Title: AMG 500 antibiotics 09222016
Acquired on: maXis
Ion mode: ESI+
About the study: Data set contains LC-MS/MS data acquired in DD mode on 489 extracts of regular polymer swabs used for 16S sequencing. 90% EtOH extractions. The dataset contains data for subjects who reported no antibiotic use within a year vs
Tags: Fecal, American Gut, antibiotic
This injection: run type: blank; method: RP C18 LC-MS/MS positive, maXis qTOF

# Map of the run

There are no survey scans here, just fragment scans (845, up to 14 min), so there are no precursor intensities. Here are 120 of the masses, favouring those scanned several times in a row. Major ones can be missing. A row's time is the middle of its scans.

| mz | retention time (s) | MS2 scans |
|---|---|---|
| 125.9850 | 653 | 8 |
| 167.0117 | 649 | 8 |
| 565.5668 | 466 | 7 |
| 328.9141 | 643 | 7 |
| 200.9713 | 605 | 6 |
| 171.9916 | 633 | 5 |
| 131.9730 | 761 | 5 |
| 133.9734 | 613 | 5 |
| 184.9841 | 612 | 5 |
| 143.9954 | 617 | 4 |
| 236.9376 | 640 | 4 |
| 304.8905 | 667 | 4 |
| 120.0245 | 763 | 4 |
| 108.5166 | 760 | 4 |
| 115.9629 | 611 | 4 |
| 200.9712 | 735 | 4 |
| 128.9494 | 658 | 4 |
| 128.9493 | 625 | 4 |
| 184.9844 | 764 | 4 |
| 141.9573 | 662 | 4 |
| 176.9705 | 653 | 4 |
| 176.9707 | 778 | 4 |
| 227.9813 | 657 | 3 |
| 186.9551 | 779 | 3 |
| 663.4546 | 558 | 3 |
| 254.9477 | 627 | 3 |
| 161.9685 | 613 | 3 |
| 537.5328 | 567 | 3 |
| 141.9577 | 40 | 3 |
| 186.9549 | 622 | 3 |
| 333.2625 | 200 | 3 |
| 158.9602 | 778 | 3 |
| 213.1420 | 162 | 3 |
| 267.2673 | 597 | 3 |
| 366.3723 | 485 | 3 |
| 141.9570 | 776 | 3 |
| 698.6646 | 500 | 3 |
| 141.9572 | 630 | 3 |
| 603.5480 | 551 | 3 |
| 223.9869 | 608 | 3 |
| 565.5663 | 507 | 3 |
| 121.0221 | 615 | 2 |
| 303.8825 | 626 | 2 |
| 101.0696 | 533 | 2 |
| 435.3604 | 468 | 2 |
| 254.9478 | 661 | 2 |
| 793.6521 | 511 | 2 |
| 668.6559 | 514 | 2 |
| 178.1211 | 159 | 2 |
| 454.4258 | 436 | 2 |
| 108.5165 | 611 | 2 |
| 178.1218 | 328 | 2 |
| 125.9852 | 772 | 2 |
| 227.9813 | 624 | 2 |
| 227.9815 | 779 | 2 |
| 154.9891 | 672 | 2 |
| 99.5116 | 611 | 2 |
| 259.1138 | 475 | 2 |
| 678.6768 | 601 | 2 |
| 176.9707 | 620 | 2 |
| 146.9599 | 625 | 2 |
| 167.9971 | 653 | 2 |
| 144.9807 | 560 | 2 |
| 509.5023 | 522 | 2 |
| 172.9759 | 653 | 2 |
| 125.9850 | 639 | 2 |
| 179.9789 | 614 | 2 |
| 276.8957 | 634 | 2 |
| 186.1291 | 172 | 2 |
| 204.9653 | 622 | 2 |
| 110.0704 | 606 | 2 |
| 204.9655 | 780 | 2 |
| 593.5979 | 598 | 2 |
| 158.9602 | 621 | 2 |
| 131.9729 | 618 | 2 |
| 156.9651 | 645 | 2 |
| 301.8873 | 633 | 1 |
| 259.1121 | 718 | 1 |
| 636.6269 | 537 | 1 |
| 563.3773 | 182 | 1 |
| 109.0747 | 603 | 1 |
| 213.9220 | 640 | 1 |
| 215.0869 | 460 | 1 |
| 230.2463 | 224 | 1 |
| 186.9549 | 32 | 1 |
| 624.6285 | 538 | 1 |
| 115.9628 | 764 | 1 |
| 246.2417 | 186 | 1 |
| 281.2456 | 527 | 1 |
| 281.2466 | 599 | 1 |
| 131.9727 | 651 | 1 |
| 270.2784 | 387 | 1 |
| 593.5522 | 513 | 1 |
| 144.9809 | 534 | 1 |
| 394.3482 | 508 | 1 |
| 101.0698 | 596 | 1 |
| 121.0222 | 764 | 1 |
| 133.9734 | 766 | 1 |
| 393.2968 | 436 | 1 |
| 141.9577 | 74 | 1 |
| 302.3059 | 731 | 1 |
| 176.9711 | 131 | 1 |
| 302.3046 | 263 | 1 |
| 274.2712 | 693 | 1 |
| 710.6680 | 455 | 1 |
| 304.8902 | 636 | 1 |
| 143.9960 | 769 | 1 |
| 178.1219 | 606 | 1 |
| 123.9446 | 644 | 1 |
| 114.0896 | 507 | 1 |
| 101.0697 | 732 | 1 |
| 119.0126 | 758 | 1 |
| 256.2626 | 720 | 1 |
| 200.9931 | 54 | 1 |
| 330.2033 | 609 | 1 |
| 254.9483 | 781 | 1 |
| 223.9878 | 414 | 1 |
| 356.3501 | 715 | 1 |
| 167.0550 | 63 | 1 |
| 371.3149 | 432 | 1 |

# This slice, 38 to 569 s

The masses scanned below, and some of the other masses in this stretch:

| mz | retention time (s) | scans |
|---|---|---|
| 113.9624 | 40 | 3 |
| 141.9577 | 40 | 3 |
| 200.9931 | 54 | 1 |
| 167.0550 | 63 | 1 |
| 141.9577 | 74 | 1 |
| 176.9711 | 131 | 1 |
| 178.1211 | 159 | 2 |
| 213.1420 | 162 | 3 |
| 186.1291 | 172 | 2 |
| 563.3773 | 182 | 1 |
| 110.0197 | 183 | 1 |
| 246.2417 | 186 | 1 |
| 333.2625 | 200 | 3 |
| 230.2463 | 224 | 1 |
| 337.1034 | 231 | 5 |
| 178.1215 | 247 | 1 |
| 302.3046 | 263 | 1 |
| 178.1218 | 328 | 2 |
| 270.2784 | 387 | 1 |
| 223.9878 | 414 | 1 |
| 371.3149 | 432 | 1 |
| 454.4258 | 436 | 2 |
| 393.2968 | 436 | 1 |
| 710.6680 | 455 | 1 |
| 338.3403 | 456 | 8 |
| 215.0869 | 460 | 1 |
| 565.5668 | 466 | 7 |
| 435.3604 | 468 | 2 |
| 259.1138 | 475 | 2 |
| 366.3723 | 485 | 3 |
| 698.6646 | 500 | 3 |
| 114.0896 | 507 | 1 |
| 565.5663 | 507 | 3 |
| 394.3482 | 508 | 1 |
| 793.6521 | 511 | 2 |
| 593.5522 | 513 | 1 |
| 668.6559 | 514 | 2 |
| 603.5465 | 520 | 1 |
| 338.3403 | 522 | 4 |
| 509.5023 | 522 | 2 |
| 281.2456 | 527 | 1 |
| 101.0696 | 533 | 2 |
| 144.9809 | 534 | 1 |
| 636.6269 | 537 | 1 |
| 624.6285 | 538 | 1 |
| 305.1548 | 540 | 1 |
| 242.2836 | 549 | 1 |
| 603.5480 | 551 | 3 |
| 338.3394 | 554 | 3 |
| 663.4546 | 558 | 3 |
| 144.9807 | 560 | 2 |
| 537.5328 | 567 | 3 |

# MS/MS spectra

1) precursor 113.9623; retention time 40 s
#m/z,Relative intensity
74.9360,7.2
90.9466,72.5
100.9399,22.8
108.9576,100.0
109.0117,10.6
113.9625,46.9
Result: Reads as iron adduct ion (FeC2H4NO+).

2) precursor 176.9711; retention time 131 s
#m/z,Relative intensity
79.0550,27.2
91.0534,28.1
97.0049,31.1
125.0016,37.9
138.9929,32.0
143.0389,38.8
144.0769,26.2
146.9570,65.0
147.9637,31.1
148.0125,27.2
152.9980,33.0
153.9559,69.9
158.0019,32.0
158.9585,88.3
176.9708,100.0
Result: CH7O6P2+; most likely CH6O6P2 as [M+H]+. No structure assigned.

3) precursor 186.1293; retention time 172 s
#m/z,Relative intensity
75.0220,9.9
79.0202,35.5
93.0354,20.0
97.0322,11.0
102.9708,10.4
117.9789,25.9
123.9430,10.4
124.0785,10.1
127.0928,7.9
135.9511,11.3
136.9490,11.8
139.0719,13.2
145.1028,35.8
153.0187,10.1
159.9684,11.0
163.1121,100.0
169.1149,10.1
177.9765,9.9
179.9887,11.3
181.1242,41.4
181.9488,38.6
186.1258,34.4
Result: No annotation.

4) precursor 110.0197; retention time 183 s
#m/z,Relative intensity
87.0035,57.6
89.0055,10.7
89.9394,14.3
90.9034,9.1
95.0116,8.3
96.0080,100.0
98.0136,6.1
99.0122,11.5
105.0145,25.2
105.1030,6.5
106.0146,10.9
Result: Likely inorganic or metal-containing ion. This scan alone may not settle the call.

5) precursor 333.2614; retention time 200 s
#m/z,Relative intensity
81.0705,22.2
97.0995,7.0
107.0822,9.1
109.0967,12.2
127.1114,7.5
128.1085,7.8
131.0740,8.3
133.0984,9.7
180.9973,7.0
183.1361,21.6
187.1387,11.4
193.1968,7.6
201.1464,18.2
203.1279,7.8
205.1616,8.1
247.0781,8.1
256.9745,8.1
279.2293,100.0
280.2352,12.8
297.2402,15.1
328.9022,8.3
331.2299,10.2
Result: Ion formula probably C18H37O5+. This scan alone may not settle the call.

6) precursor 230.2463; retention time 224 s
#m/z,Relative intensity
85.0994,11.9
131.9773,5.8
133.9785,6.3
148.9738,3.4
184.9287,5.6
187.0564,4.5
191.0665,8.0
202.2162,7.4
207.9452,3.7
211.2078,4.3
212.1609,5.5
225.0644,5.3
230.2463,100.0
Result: Ion formula probably C14H32NO+. This scan alone may not settle the call.

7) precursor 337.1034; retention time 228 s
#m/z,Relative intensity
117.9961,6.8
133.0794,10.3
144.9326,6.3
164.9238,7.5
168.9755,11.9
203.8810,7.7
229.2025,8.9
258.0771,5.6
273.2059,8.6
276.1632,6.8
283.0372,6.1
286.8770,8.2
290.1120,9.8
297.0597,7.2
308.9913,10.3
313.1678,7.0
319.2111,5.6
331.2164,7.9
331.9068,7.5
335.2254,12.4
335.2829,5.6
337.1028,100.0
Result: Ion formula probably C18H18NaO5+. This ion alone may not settle the call.

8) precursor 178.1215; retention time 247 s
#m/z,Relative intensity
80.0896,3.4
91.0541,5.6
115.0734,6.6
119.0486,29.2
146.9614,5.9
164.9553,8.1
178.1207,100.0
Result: Tentative formulas, best first: C11H16NO+, score 0.13. Mass differences fit C3H9N to 119.0486.

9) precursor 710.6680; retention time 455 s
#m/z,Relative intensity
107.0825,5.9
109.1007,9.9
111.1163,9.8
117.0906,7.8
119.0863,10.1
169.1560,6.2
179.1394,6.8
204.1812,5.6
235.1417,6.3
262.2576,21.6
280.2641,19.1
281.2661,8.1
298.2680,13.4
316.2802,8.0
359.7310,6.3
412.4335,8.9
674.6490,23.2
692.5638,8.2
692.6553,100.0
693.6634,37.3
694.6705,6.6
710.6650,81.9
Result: Peaks explained: 692.6553 C44H86NO4+, 280.2641 C18H34NO+, 119.0863 C9H11+, 117.0906 C6H13O2+, 111.1163 C8H15+, 109.1007 C8H13+. Tentatively the lipid Cer 44:1;O4 (C44H87NO5, [M+H]+).

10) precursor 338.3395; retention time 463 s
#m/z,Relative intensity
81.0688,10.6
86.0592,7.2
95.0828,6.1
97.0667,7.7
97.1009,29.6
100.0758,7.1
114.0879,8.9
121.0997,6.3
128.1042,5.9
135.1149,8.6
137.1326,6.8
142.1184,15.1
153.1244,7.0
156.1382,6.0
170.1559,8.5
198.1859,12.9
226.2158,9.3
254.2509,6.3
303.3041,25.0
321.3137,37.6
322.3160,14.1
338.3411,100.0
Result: Ion formula probably C22H44NO+. This scan alone may not settle the call.

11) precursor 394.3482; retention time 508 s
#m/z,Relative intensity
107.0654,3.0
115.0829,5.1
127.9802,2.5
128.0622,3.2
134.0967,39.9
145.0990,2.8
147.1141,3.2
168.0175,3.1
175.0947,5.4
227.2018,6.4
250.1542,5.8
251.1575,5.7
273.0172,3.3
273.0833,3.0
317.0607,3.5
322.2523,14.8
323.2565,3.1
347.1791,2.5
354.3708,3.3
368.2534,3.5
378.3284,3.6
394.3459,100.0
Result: Tentatively DODPA, CC(C)(C)CC(C)(C)c1ccc(Nc2ccc(C(C)(C)CC(C)(C)C)cc2)cc1 (C28H43N, [M+H]+). Class: Benzene and substituted derivatives.
Possible structures for C28H43N [M+H]+ (probability): DODPA, CC(C)(C)CC(C)(C)c1ccc(Nc2ccc(C(C)(C)CC(C)(C)C)cc2)cc1: 0.52; CCC(C)CC(C)(C)c1ccc(Nc2ccc(C(C)(C)CC(C)(C)C)cc2)cc1: 0.03; none of these: 0.45

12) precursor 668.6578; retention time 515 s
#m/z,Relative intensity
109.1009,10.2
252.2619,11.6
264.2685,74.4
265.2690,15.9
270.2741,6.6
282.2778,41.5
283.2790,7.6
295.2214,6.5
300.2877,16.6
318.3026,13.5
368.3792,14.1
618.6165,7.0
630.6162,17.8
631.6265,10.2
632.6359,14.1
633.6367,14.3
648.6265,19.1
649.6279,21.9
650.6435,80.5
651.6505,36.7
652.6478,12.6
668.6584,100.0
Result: Probably Cer 42:0;O3, C42H85NO4, as [M+H]+.

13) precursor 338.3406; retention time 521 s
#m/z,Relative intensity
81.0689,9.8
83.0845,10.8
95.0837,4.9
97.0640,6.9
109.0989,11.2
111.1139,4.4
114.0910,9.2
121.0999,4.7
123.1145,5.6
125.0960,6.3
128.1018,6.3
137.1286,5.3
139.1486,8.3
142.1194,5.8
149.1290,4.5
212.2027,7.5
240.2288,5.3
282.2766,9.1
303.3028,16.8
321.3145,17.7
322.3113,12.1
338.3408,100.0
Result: Fragment formulas: 322.3113 C21H40NO+, 321.3145 C22H41O+, 303.3028 C22H39+, 114.0910 C6H12NO+, 83.0845 C6H11+, 81.0689 C6H9+. Tentatively the lipid FA 22:1 amide (C22H43NO, [M+H]+).

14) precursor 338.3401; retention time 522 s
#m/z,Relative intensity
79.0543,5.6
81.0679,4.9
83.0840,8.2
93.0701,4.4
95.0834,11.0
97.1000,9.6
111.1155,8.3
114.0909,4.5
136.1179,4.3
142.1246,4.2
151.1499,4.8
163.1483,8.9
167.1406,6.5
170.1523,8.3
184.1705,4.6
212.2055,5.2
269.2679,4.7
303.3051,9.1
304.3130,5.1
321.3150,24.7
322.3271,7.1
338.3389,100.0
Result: No confident match or formula.

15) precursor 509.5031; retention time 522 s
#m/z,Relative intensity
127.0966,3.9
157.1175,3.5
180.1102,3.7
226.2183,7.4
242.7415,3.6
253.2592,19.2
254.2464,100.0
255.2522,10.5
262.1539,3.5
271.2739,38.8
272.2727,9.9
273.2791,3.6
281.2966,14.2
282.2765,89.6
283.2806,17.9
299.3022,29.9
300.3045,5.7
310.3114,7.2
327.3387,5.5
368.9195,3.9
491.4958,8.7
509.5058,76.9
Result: Composition C32H65N2O2+; not identified further. This scan alone may not settle the call.

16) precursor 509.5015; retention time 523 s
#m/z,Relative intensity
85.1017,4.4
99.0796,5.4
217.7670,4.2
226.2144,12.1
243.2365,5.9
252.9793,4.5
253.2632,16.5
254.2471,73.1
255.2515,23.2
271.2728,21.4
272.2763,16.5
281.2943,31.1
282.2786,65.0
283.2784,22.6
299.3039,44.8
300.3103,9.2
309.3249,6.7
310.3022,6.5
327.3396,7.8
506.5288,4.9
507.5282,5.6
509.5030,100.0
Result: C32H65N2O2+; most likely C32H64N2O2 as [M+H]+. No structure assigned.
Possible structures for C32H64N2O2 [M+H]+ (probability): N-[2-(tetradecanoylamino)ethyl]hexadecanamide, CCCCCCCCCCCCCCCC(=O)NCCNC(=O)CCCCCCCCCCCCC: 0.50; none of these: 0.50

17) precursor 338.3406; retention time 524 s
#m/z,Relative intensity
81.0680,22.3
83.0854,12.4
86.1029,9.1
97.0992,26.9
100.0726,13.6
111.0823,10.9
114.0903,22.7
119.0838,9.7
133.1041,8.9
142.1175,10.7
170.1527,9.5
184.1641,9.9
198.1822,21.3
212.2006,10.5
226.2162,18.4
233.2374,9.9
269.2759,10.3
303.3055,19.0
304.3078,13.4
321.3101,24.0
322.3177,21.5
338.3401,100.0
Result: Ion formula probably C22H44NO+.

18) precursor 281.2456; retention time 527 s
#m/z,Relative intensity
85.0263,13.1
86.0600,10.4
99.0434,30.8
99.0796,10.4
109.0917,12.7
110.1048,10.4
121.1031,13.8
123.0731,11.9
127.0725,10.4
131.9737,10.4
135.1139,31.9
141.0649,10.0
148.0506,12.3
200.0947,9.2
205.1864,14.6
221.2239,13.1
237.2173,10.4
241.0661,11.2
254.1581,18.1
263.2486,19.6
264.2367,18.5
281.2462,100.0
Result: Composition C18H33O2+; not identified further. This scan alone may not settle the call. Some main peaks are unassigned, so the spectrum may be mixed.

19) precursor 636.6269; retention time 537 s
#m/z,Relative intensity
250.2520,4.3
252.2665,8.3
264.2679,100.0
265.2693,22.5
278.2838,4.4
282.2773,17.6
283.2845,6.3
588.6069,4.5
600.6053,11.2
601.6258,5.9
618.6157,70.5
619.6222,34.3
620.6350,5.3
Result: Fragments: 618.6157 C41H80NO2+, 600.6053 C41H78NO+, 588.6069 C40H78NO+, 282.2773 C18H36NO+, 278.2838 C19H36N+, 264.2679 C18H34N+. Level 3: Cer 18:1;O2/23:0 | C41H81NO3 | [M+H]+. Double-bond positions are not determined.

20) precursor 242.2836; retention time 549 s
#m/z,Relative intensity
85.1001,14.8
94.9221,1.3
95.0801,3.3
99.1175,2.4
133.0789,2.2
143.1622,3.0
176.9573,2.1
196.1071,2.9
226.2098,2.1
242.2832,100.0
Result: Fragments: 99.1175 C7H15+, 85.1001 C6H13+. Composition C16H36N+; not identified further. Class: Organonitrogen compounds.

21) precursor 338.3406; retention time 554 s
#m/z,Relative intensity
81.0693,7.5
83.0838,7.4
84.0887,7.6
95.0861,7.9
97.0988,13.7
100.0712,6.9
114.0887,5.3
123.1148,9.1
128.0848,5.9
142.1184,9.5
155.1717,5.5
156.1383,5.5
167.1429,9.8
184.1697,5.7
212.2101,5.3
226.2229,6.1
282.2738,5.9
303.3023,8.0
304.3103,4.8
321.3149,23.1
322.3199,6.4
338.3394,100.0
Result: Peaks explained: 321.3149 C22H41O+, 167.1429 C11H19O+, 95.0861 C7H11+. Probably FA 22:1 amide, C22H43NO, as [M+H]+.

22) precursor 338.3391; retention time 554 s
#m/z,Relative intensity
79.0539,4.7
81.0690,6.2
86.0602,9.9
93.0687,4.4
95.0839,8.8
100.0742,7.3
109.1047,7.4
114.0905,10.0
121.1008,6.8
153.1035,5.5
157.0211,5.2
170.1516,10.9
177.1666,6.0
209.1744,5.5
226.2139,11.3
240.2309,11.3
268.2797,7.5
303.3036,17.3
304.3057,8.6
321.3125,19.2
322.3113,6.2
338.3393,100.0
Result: Mass differences fit NH3 to 321.3125.

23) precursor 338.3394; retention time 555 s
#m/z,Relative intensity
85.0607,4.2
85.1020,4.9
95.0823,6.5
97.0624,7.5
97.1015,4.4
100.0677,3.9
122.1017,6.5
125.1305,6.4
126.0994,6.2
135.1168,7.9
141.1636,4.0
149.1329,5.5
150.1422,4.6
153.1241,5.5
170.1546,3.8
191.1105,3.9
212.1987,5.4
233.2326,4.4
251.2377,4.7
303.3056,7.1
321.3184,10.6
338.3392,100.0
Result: Composition C22H44NO+; not identified further. This scan alone may not settle the call.

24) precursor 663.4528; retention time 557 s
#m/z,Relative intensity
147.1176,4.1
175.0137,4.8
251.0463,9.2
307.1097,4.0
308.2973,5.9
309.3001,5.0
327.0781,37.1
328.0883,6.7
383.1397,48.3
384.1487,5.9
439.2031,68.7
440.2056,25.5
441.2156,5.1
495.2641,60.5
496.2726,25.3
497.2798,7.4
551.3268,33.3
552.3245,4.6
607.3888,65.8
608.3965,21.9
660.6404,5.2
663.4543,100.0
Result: [M+H]+ of C42H63O4P. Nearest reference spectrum Tris(2,4-di-tert-butylphenyl)phosphate, c1(C(C)(C)C)cc(C(C)(C)C)ccc1OP(=O)(Oc1ccc(C(C)(C)C)cc1C(C)(C)C)Oc1ccc(C(C)(C)C)cc1C(C)(C)C; the fit is partial, so an isomer is as likely.

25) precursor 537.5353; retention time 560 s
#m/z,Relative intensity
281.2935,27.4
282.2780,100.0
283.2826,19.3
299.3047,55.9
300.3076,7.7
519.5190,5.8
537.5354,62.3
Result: Tentatively N-[2-(hexadecanoylamino)ethyl]hexadecanamide, CCCCCCCCCCCCCCCC(=O)NCCNC(=O)CCCCCCCCCCCCCCC or a related isomer (C34H68N2O2, [M+H]+). Class: Fatty Acyls.

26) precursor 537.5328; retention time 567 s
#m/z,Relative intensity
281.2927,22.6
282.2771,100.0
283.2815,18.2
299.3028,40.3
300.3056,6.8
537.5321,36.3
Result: Tentatively N-[2-(hexadecanoylamino)ethyl]hexadecanamide, CCCCCCCCCCCCCCCC(=O)NCCNC(=O)CCCCCCCCCCCCCCC or a related isomer (C34H68N2O2, [M+H]+). Class: Fatty Acyls. This scan alone may not settle the call.

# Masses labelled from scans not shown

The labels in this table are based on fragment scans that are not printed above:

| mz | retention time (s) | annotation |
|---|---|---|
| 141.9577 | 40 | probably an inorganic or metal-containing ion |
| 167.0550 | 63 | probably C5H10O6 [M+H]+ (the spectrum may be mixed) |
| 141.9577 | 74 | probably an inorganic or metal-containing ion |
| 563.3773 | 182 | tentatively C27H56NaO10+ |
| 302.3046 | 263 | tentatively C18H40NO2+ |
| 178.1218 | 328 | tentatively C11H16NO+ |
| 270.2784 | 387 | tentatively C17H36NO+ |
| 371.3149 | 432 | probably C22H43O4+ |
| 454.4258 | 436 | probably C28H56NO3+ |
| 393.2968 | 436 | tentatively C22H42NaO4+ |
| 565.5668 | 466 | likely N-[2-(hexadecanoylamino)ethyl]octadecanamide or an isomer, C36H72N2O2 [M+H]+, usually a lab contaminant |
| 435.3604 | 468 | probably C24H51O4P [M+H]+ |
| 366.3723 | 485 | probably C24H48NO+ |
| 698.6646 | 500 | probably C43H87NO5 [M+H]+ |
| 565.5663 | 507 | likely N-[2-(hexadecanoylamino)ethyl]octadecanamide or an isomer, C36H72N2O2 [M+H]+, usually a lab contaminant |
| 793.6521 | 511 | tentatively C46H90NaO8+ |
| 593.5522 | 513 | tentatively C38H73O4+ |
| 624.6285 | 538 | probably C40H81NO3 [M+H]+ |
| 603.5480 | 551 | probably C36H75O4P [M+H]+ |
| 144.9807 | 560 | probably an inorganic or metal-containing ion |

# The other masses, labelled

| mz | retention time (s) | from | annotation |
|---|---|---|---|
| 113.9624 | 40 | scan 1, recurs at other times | probably an iron adduct ion (perhaps background, or a peak's tail) |
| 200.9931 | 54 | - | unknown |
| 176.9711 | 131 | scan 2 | probably CH6O6P2 [M+H]+ |
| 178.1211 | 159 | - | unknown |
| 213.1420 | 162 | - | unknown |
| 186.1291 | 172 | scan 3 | unknown |
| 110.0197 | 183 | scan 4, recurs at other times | probably an inorganic or metal-containing ion (perhaps background, or a peak's tail) |
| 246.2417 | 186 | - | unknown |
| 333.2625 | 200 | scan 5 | tentatively C18H37O5+ |
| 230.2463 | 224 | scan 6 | tentatively C14H32NO+ |
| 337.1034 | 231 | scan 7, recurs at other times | tentatively C18H18NaO5+ (perhaps background, or a peak's tail) |
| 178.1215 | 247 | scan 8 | unknown |
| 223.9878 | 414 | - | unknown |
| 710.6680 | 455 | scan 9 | tentatively Cer 44:1;O4, C44H87NO5 [M+H]+ |
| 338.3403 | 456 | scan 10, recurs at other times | tentatively C22H44NO+ (perhaps background, or a peak's tail) |
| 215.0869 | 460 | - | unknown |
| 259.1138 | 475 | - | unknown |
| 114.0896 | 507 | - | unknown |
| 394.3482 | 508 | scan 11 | tentatively DODPA, C28H43N [M+H]+, usually a lab contaminant |
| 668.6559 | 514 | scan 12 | likely Cer 42:0;O3, C42H85NO4 [M+H]+ |
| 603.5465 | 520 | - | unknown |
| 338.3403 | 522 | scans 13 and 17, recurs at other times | tentatively FA 22:1 amide, C22H43NO [M+H]+, usually a lab contaminant (perhaps background, or a peak's tail) |
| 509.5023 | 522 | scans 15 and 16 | probably C32H64N2O2 [M+H]+ |
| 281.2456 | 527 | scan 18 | probably C18H33O2+ (the spectrum may be mixed) |
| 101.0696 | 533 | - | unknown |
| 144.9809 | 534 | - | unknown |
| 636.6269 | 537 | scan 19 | Cer 18:1;O2/23:0, C41H81NO3 [M+H]+ |
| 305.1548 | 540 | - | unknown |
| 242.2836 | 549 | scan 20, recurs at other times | C16H36N+ (perhaps background, or a peak's tail) |
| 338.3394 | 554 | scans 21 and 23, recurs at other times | likely FA 22:1 amide, C22H43NO [M+H]+, usually a lab contaminant (perhaps background, or a peak's tail) |
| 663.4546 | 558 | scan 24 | tentatively Tris(2,4-di-tert-butylphenyl)phosphate or an isomer, C42H63O4P [M+H]+, usually a lab contaminant |
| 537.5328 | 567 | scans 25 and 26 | tentatively N-[2-(hexadecanoylamino)ethyl]hexadecanamide or an isomer, C34H68N2O2 [M+H]+, usually a lab contaminant |